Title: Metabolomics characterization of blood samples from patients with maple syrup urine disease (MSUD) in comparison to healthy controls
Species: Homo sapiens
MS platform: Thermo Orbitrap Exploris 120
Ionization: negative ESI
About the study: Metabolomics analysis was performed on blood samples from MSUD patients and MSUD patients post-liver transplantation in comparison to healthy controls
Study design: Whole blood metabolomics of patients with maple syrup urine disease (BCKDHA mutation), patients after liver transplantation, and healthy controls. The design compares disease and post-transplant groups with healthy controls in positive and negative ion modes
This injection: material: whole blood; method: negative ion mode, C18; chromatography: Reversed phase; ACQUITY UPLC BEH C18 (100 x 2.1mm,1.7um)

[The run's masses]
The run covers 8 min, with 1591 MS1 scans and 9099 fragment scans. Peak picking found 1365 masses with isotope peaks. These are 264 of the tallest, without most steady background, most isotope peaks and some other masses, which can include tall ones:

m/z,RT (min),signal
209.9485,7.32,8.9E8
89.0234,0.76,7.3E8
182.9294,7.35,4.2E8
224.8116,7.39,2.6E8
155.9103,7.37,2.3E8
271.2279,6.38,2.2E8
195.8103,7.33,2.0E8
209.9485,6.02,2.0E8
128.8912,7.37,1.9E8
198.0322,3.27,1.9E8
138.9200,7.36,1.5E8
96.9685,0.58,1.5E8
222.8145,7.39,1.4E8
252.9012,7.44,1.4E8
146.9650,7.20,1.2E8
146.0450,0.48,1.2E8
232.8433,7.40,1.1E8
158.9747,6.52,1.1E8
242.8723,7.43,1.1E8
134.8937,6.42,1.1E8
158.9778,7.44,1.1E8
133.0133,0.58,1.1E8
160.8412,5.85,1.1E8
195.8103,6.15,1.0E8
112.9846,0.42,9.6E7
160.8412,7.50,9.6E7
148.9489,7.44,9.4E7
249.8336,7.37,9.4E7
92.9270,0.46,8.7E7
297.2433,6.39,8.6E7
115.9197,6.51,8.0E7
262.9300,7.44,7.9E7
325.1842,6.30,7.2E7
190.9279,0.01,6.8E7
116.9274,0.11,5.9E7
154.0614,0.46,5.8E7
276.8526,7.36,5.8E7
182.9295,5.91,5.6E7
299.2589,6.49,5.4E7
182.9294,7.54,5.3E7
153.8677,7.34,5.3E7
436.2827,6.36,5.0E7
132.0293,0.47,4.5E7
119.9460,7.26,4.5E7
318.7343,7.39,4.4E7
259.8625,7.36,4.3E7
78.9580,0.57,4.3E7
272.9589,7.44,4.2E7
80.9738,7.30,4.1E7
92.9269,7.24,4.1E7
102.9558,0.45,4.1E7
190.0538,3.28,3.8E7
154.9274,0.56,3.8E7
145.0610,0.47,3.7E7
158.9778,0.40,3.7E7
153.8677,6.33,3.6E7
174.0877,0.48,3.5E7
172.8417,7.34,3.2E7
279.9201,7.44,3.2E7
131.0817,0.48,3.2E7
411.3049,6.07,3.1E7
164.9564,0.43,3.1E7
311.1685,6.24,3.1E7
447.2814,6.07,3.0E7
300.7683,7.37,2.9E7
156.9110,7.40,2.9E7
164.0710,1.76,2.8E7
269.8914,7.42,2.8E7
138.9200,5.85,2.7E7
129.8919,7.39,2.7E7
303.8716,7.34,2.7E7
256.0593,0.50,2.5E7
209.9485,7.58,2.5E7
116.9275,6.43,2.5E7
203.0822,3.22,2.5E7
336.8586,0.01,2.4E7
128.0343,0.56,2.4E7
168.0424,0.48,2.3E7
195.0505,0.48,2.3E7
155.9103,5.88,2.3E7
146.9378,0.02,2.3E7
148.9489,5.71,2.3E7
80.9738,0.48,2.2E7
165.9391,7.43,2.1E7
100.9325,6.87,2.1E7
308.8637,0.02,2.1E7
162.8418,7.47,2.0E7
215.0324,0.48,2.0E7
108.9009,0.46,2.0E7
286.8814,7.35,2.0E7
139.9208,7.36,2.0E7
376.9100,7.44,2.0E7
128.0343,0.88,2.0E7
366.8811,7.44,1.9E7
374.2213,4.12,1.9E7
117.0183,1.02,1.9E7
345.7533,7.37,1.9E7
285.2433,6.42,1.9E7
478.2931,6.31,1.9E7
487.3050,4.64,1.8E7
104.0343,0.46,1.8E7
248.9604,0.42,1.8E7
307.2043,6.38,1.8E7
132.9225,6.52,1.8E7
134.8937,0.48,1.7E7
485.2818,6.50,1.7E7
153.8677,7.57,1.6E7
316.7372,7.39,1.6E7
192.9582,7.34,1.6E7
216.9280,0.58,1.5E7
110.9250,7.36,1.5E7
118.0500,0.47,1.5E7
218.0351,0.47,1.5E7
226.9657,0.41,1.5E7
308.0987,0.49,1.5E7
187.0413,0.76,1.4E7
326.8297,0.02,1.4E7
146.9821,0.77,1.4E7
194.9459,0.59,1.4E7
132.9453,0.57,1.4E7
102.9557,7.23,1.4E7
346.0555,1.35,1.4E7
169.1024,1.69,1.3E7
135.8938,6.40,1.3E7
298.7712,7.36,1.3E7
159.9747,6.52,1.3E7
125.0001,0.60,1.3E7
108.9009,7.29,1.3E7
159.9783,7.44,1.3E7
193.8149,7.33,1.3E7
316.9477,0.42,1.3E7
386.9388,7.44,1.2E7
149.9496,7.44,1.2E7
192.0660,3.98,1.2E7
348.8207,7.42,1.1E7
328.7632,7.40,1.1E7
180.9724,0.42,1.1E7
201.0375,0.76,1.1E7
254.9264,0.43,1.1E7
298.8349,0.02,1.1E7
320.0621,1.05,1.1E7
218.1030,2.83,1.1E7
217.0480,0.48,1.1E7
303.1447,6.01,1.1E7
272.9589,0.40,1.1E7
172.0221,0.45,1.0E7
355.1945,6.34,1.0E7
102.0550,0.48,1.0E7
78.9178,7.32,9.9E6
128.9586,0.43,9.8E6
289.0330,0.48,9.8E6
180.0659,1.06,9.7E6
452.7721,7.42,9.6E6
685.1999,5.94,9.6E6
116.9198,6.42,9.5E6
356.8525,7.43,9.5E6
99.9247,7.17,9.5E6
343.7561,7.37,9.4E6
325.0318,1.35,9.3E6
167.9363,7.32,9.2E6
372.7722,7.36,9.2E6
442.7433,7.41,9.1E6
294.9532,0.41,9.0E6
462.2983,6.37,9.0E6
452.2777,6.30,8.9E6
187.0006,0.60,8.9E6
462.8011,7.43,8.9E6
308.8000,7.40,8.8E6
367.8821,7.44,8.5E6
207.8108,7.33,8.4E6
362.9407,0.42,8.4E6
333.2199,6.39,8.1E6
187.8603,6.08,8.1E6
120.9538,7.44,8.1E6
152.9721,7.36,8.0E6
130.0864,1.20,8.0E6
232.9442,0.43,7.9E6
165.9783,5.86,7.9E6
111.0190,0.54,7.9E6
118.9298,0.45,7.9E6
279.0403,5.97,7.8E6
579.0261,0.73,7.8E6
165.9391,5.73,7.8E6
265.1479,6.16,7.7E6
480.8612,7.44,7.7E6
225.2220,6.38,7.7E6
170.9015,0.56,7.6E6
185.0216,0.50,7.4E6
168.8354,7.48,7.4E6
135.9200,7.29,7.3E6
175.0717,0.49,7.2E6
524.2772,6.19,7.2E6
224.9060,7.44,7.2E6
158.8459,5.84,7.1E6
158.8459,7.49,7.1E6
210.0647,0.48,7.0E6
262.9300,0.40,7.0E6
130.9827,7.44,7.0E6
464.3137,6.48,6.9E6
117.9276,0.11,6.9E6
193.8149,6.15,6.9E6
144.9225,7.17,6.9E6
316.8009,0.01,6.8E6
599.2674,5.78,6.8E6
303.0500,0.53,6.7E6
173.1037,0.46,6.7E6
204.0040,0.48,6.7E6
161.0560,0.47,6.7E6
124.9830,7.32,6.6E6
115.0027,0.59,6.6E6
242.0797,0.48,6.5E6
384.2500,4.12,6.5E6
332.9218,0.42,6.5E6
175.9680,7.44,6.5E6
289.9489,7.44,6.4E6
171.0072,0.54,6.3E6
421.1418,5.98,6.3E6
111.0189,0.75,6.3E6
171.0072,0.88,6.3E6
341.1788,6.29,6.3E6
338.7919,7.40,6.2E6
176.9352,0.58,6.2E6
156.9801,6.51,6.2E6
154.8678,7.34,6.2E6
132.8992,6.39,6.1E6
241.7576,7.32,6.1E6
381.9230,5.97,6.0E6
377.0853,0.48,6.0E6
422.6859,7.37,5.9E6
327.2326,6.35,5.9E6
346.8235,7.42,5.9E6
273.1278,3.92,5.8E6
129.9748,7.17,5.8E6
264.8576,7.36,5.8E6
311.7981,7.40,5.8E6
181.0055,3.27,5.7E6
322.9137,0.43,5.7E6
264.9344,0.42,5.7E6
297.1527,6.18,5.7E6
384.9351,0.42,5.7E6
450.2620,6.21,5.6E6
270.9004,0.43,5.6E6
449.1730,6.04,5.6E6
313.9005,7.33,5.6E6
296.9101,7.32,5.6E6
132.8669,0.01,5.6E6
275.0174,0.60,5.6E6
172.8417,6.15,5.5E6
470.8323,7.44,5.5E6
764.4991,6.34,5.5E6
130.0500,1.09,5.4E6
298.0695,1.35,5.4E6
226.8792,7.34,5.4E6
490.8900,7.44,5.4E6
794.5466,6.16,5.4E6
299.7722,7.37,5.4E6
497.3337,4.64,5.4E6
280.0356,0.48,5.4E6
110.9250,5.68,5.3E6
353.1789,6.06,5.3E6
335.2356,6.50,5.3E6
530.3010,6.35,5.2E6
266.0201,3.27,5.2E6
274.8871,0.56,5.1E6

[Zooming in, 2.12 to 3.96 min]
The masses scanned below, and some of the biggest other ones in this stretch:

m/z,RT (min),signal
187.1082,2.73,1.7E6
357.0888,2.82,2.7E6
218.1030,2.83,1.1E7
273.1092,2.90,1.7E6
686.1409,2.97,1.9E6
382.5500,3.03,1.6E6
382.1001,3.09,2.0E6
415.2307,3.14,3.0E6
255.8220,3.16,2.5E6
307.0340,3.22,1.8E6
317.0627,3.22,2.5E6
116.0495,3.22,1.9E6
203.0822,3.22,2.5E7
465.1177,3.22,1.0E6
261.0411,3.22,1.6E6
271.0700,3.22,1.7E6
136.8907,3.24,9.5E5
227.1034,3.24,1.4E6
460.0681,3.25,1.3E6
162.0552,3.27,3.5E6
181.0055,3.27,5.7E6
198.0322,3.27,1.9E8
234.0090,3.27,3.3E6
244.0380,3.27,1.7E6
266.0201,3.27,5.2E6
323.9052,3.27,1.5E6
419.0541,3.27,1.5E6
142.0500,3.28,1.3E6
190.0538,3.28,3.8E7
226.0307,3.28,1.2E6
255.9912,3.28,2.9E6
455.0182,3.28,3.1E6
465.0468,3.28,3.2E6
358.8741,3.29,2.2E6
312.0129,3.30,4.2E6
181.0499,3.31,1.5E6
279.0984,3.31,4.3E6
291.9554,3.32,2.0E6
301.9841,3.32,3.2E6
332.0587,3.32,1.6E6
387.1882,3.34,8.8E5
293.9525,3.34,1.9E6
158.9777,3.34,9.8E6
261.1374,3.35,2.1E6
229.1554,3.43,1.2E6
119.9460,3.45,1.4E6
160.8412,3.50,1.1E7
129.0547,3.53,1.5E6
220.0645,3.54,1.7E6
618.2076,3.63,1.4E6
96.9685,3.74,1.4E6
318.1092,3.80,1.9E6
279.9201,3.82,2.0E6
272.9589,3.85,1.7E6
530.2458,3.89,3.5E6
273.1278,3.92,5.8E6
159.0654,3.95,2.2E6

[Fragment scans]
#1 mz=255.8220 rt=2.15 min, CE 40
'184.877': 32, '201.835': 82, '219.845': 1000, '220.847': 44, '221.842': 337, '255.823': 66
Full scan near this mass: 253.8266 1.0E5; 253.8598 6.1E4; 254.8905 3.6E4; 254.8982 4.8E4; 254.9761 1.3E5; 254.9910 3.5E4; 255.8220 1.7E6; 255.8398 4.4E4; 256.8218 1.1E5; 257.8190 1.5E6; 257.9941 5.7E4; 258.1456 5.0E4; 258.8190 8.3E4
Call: Likely inorganic or metal-containing ion.

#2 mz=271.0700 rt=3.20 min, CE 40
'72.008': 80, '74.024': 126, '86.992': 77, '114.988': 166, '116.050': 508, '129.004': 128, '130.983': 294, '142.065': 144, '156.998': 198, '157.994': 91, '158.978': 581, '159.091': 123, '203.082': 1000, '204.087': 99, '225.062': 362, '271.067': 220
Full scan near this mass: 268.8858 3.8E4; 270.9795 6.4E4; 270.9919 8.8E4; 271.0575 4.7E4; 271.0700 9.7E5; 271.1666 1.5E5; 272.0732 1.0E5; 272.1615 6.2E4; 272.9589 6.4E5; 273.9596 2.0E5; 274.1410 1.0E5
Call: Ion formula C12H12N2NaO4-; adduct and structure open. Another ion of the same compound would help confirm this.
Peak formulas, by exact mass:
- 72.008 C2H2NO2-
- 74.024 C2H4NO2-
- 116.050 C8H6N-
- 142.065 C10H8N-
- 159.091 C10H11N2-
- 203.082 C11H11N2O2- (CHNaO2 lost)
- 225.062 C11H10N2NaO2- (CH2O2 lost)
- 271.067 precursor

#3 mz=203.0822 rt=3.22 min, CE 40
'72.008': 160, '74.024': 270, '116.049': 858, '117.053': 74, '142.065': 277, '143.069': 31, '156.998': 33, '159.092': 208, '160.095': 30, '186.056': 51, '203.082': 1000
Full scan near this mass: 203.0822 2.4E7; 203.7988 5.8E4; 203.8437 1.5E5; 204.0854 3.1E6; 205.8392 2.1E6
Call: Level 2: Tryptophan | C11H12N2O2 | [M-H]- | NC(Cc1c[nH]c2ccccc12)C(=O)O. Belongs to Indoles and derivatives.
Peak formulas, by exact mass:
- 72.008 C2H2NO2-
- 74.024 C2H4NO2- glycinate
- 116.049 C8H6N- (*c1c[nH]c2ccccc12)
- 142.065 C10H8N- (CH3NO2 lost)
- 159.092 C10H11N2- (CO2 lost)
- 186.056 C11H8NO2- (NH3 lost)
- 203.082 precursor

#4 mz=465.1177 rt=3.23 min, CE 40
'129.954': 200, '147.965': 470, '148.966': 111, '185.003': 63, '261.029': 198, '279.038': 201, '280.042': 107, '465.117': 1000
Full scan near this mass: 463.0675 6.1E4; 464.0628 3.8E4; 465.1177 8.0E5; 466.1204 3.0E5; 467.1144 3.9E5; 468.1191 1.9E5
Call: Ranked ion formulas (unconfirmed): C21H26ClN4O2S2-, score 0.09.

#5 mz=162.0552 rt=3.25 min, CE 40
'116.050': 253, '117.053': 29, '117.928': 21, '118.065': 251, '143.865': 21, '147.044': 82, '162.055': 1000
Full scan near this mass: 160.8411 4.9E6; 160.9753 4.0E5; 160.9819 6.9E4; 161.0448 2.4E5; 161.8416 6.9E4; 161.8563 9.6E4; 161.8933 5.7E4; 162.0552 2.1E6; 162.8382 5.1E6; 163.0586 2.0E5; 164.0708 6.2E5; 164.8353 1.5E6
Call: Ion formula probably C9H8NO2-. Possibly formed in the source. The spectrum may be mixed.
Peak formulas, by exact mass:
- 116.050 C8H6N- (CH2O2 lost)
- 118.065 C8H8N- (CO2 lost)
- 162.055 precursor

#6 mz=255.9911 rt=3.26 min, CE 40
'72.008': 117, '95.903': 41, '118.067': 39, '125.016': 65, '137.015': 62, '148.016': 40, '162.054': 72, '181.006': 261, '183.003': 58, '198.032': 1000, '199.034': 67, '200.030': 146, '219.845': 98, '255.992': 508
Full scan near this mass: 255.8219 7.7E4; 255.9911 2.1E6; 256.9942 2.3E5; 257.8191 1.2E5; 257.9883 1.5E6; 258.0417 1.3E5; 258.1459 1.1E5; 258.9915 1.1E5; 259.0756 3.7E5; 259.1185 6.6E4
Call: Likely inorganic or metal-containing ion. This scan alone may not settle the call.

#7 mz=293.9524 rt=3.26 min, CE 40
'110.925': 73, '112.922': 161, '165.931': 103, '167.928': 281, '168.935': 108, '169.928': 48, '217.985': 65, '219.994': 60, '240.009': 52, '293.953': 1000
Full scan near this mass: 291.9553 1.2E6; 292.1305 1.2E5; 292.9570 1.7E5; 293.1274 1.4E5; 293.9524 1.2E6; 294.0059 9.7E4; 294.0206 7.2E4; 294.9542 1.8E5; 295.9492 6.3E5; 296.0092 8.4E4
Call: Likely inorganic or metal-containing ion.

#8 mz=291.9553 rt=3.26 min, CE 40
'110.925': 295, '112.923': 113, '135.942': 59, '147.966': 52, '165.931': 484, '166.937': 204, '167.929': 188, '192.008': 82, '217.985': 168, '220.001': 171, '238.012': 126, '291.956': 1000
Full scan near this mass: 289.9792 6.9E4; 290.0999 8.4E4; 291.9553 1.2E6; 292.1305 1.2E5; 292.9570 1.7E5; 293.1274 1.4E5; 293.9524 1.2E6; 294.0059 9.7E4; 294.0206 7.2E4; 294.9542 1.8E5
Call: Likely inorganic or metal-containing ion.

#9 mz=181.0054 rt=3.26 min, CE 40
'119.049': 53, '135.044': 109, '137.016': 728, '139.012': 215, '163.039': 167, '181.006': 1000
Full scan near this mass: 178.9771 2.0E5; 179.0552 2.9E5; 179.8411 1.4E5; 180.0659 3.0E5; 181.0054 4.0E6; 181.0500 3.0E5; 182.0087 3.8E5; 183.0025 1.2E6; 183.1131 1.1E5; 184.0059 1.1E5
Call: Precursor loses CO2 to 137.016. Ranked ion formulas (unconfirmed): C9H6ClO2-, score 0.82. The first would be C9H7ClO2 as [M-H]-.

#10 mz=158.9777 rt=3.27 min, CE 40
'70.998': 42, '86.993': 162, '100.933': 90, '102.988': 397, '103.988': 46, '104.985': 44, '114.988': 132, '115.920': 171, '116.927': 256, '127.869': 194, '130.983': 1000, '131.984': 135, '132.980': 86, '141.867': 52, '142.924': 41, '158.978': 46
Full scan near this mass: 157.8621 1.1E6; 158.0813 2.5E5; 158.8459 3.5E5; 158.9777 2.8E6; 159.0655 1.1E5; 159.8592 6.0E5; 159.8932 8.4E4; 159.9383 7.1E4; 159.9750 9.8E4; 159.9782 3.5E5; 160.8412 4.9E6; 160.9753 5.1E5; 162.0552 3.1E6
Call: Precursor loses CO to 130.983, CO2 to 114.988.

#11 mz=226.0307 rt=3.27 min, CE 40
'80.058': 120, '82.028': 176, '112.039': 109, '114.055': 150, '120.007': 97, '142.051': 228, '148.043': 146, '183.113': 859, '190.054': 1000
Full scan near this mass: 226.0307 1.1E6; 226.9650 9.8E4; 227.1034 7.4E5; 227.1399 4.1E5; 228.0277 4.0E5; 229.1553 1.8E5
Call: [M+Cl]- of C7H13NO3S: N-acetyl-dl-methionine, CSCCC(NC(C)=O)C(=O)O. Class: Carboxylic acids and derivatives.
Peak formulas, by exact mass:
- 82.028 C4H4NO-
- 112.039 C5H6NO2-
- 114.055 C5H8NO2-
- 142.051 C6H8NO3- (*CCC(NC(C)=O)C(=O)O)
- 148.043 C5H10NO2S- (*NC(CCSC)C(=O)O)
- 190.054 C7H12NO3S- (HCl lost)
Possible structures for C7H13NO3S [M+Cl]- (probability):
- N-acetyl-dl-methionine, CSCCC(NC(C)=O)C(=O)O, p=0.97
- not listed, p=0.03

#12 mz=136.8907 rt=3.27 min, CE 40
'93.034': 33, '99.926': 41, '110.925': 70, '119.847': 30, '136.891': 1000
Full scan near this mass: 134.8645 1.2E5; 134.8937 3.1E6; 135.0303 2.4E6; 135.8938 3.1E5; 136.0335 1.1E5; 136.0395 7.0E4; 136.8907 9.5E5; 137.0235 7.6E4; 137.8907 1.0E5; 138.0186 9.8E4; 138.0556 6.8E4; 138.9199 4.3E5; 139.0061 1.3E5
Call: Likely inorganic or metal-containing ion.

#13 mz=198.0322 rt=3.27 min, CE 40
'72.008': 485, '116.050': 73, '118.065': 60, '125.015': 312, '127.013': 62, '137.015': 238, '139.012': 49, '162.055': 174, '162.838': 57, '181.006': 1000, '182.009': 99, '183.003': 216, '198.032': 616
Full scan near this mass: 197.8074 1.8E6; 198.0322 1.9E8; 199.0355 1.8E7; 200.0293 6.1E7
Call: Ion formula C9H9ClNO2-; adduct and structure open. Class: Carboxylic acids and derivatives.
Peak formulas, by exact mass:
- 72.008 C2H2NO2-
- 116.050 C8H6N- (CH3ClO2 lost)
- 118.065 C8H8N- (CHClO2 lost)
- 125.015 C7H6Cl- (C2H3NO2 lost)
- 137.015 C8H6Cl- (CH3NO2 lost)
- 162.055 C9H8NO2- (HCl lost)
- 181.006 C9H6ClO2- (NH3 lost)
- 198.032 precursor

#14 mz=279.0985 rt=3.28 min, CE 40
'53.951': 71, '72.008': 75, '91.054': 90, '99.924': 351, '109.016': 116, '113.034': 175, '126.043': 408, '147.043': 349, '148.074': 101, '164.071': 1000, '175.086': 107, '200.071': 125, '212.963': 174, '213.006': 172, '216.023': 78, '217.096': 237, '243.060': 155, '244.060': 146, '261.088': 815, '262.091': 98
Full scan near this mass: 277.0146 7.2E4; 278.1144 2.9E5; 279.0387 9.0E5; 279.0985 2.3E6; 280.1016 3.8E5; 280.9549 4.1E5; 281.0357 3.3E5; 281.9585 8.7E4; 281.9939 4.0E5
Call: Ion formula C13H15N2O5-; adduct and structure open. Another ion of the same compound would help confirm this.
Peak formulas, by exact mass:
- 72.008 C2H2NO2-
- 109.016 C5H3NO2-•
- 113.034 C4H5N2O2-
- 126.043 C5H6N2O2-•
- 147.043 C9H7O2-
- 164.071 C9H10NO2-
- 175.086 C10H11N2O-
- 200.071 C12H10NO2- (CH5NO3 lost)
- 244.060 C13H10NO4- (H2O + NH3 lost)

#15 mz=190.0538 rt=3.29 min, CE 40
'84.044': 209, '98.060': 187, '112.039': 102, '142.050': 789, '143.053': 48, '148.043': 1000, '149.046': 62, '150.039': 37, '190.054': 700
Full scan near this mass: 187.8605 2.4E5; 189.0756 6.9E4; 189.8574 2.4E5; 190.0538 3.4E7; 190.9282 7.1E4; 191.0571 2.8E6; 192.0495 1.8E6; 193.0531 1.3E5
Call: Elutes with scan 11, and the two masses fit one molecule, C7H13NO3S, as [M+Cl]- there and [M-H]- here. N-acetyl-dl-methionine, C7H13NO3S, [M-H]-, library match (level 2). SMILES OC(=O)C(CCSC)NC(C)=O Isomers are not excluded. (Organic acids and derivatives > Carboxylic acids and derivatives).
Peak formulas, by exact mass:
- 84.044 C4H6NO-
- 98.060 C5H8NO- (C2H4O2S lost)
- 112.039 C5H6NO2- (C2H6OS lost)
- 142.050 C6H8NO3- (CH4S lost)
- 148.043 C5H10NO2S- (C2H2O lost)
- 190.054 precursor

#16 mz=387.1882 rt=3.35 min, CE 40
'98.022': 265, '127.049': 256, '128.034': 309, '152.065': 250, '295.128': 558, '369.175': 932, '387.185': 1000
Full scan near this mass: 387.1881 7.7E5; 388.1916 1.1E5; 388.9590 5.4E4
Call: Likely formula C16H28N4O7 ([M-H]-, ion C16H27N4O7-).
Peak formulas, by exact mass:
- 128.034 C5H6NO3-
- 295.128 C14H19N2O5- (C2H8N2O2 lost)
- 369.175 C16H25N4O6- (H2O lost)
- 387.185 precursor
Possible structures for C16H28N4O7 [M-H]- (probability):
- CC(C)C(NC(=O)C(NC(=O)C(CC(=O)O)NC(=O)CN)C(C)C)C(=O)O (in silico), p=0.14
- not listed, p=0.86

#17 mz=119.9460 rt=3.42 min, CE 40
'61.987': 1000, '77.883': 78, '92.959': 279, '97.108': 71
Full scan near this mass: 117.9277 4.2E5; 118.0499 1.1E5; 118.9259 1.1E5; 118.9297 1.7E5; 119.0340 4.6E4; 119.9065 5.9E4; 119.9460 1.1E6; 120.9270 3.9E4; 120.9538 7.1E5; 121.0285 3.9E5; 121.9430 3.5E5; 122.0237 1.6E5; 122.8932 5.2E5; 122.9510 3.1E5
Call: Likely inorganic or metal-containing ion.

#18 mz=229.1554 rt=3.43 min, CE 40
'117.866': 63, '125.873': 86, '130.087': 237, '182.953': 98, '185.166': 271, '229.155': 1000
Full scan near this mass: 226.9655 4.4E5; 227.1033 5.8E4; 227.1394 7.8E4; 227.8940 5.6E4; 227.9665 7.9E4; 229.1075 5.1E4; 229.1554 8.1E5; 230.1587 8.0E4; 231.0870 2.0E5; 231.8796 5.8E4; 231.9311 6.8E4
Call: Likely formula C11H22N2O3 ([M-H]-, ion C11H21N2O3-). This spectrum alone may not be enough to confirm it.
Peak formulas, by exact mass:
- 130.087 C6H12NO2- (C5H9NO lost)
- 185.166 C10H21N2O- (CO2 lost)
- 229.155 precursor
Possible structures for C11H22N2O3 [M-H]- (probability):
- Valylleucine, CC(C)CC(NC(=O)C(N)C(C)C)C(=O)O, p=0.16
- ValylIsoleucine, CCC(C)C(NC(=O)C(N)C(C)C)C(=O)O, p=0.10
- 2-(5-aminopentanoylamino)-4-methylpentanoic acid, CC(C)CC(NC(=O)CCCCN)C(=O)O, p=0.03
- not listed, p=0.71

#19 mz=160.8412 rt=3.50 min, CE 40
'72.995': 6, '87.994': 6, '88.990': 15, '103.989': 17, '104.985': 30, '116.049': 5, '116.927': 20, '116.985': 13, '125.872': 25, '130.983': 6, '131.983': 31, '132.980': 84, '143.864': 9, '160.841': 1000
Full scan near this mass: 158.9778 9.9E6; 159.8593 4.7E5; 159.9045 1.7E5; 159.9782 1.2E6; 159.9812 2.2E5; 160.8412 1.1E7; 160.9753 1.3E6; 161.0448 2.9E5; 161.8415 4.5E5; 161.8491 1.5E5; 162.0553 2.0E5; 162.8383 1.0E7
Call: Likely inorganic or metal-containing ion.

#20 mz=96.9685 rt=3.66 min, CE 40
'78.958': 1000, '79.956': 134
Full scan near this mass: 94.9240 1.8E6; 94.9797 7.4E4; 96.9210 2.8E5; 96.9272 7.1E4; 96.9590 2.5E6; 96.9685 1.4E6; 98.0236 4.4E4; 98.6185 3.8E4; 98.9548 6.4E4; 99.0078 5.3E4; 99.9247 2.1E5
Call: Likely inorganic or metal-containing ion. The spectrum may be mixed.

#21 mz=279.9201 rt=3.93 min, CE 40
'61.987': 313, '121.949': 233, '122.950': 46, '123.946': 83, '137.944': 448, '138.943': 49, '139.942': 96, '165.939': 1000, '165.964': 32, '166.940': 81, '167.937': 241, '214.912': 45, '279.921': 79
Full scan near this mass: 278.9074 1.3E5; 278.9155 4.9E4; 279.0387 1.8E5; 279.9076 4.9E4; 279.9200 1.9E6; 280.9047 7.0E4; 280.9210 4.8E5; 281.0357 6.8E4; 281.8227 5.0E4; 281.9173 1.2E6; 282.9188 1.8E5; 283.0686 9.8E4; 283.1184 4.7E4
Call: Likely inorganic or metal-containing ion.

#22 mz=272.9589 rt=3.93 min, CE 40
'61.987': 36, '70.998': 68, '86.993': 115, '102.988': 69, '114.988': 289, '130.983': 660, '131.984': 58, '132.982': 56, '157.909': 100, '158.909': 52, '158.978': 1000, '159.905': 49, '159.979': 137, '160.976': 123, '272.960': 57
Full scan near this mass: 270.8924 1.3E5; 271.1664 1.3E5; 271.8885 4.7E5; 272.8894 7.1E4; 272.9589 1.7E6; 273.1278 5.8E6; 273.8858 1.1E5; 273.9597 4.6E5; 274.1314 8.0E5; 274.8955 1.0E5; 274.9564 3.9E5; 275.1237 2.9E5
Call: Likely inorganic or metal-containing ion. The spectrum may be mixed.

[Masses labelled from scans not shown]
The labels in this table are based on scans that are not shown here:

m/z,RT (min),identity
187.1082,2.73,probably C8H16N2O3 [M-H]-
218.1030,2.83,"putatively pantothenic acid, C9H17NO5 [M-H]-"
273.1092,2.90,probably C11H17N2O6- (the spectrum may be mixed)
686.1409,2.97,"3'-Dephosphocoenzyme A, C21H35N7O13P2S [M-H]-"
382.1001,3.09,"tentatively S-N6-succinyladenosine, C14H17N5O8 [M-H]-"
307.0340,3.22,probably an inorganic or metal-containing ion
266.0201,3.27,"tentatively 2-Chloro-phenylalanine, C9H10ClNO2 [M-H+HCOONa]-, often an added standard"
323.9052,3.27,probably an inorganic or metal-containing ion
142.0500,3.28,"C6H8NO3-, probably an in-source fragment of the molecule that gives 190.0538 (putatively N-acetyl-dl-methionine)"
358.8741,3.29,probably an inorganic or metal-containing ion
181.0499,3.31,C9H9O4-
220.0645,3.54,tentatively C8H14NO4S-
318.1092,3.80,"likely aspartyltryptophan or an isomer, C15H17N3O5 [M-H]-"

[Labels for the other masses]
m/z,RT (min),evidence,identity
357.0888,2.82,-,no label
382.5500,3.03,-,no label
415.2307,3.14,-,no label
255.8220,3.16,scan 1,probably an inorganic or metal-containing ion
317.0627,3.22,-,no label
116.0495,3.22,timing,probably an in-source fragment of the molecule that gives 203.0822 (putatively Tryptophan)
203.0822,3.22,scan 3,"putatively Tryptophan, C11H12N2O2 [M-H]-"
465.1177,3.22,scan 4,no label
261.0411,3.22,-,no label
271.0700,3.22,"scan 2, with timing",probably [M-H+HCOONa]- of the molecule that gives 203.0822 (putatively Tryptophan)
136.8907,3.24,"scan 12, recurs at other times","probably an inorganic or metal-containing ion (perhaps background, or a peak's tail)"
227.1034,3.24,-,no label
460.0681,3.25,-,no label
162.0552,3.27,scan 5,tentatively C9H8NO2- (the spectrum may be mixed)
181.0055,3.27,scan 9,no label
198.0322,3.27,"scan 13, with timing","probably [M-H]- of the molecule that gives 266.0201 (tentatively 2-Chloro-phenylalanine), often an added standard"
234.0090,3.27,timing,"probably [M+Cl]- of the molecule that gives 266.0201 (tentatively 2-Chloro-phenylalanine), often an added standard"
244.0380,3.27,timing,"probably [M+HCOO]- of the molecule that gives 266.0201 (tentatively 2-Chloro-phenylalanine), often an added standard"
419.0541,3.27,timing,"probably [2M+Na-2H]- of the molecule that gives 266.0201 (tentatively 2-Chloro-phenylalanine), often an added standard"
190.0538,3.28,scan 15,"putatively N-acetyl-dl-methionine, C7H13NO3S [M-H]-"
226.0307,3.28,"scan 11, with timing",probably [M+Cl]- of the molecule that gives 190.0538 (putatively N-acetyl-dl-methionine)
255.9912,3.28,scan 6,probably an inorganic or metal-containing ion
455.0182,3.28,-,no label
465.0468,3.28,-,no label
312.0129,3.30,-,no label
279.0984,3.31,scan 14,probably C13H15N2O5-
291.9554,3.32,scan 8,probably an inorganic or metal-containing ion
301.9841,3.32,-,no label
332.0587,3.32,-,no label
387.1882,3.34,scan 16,probably C16H28N4O7 [M-H]-
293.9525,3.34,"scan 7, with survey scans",probably an isotope peak of 291.9554
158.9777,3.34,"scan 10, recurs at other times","no label (perhaps background, or a peak's tail)"
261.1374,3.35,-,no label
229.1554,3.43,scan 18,probably C11H22N2O3 [M-H]-
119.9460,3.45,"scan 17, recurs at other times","probably an inorganic or metal-containing ion (perhaps background, or a peak's tail)"
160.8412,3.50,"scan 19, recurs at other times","probably an inorganic or metal-containing ion (perhaps background, or a peak's tail)"
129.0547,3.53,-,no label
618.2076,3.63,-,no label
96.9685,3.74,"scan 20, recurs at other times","probably an inorganic or metal-containing ion (perhaps background, or a peak's tail)"
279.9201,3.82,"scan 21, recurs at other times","probably an inorganic or metal-containing ion (perhaps background, or a peak's tail)"
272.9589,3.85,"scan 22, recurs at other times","probably an inorganic or metal-containing ion (perhaps background, or a peak's tail)"
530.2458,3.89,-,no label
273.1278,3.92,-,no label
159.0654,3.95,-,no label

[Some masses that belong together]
- At 3.22 min, 3 masses probably come from one molecule, putatively Tryptophan (C11H12N2O2): 203.0822 [M-H]-, 271.0700 [M-H+HCOONa]- and 116.0495 fragment.
- At 3.27 min, 5 masses probably come from one molecule, tentatively 2-Chloro-phenylalanine (C9H10ClNO2), often an added standard: 266.0201 [M-H+HCOONa]-, 198.0322 [M-H]-, 244.0380 [M+HCOO]-, 234.0090 [M+Cl]- and 419.0541 [2M+Na-2H]-.
- At 3.28 min, 3 masses probably come from one molecule, putatively N-acetyl-dl-methionine (C7H13NO3S): 190.0538 [M-H]-, 226.0307 [M+Cl]- and 142.0500 fragment.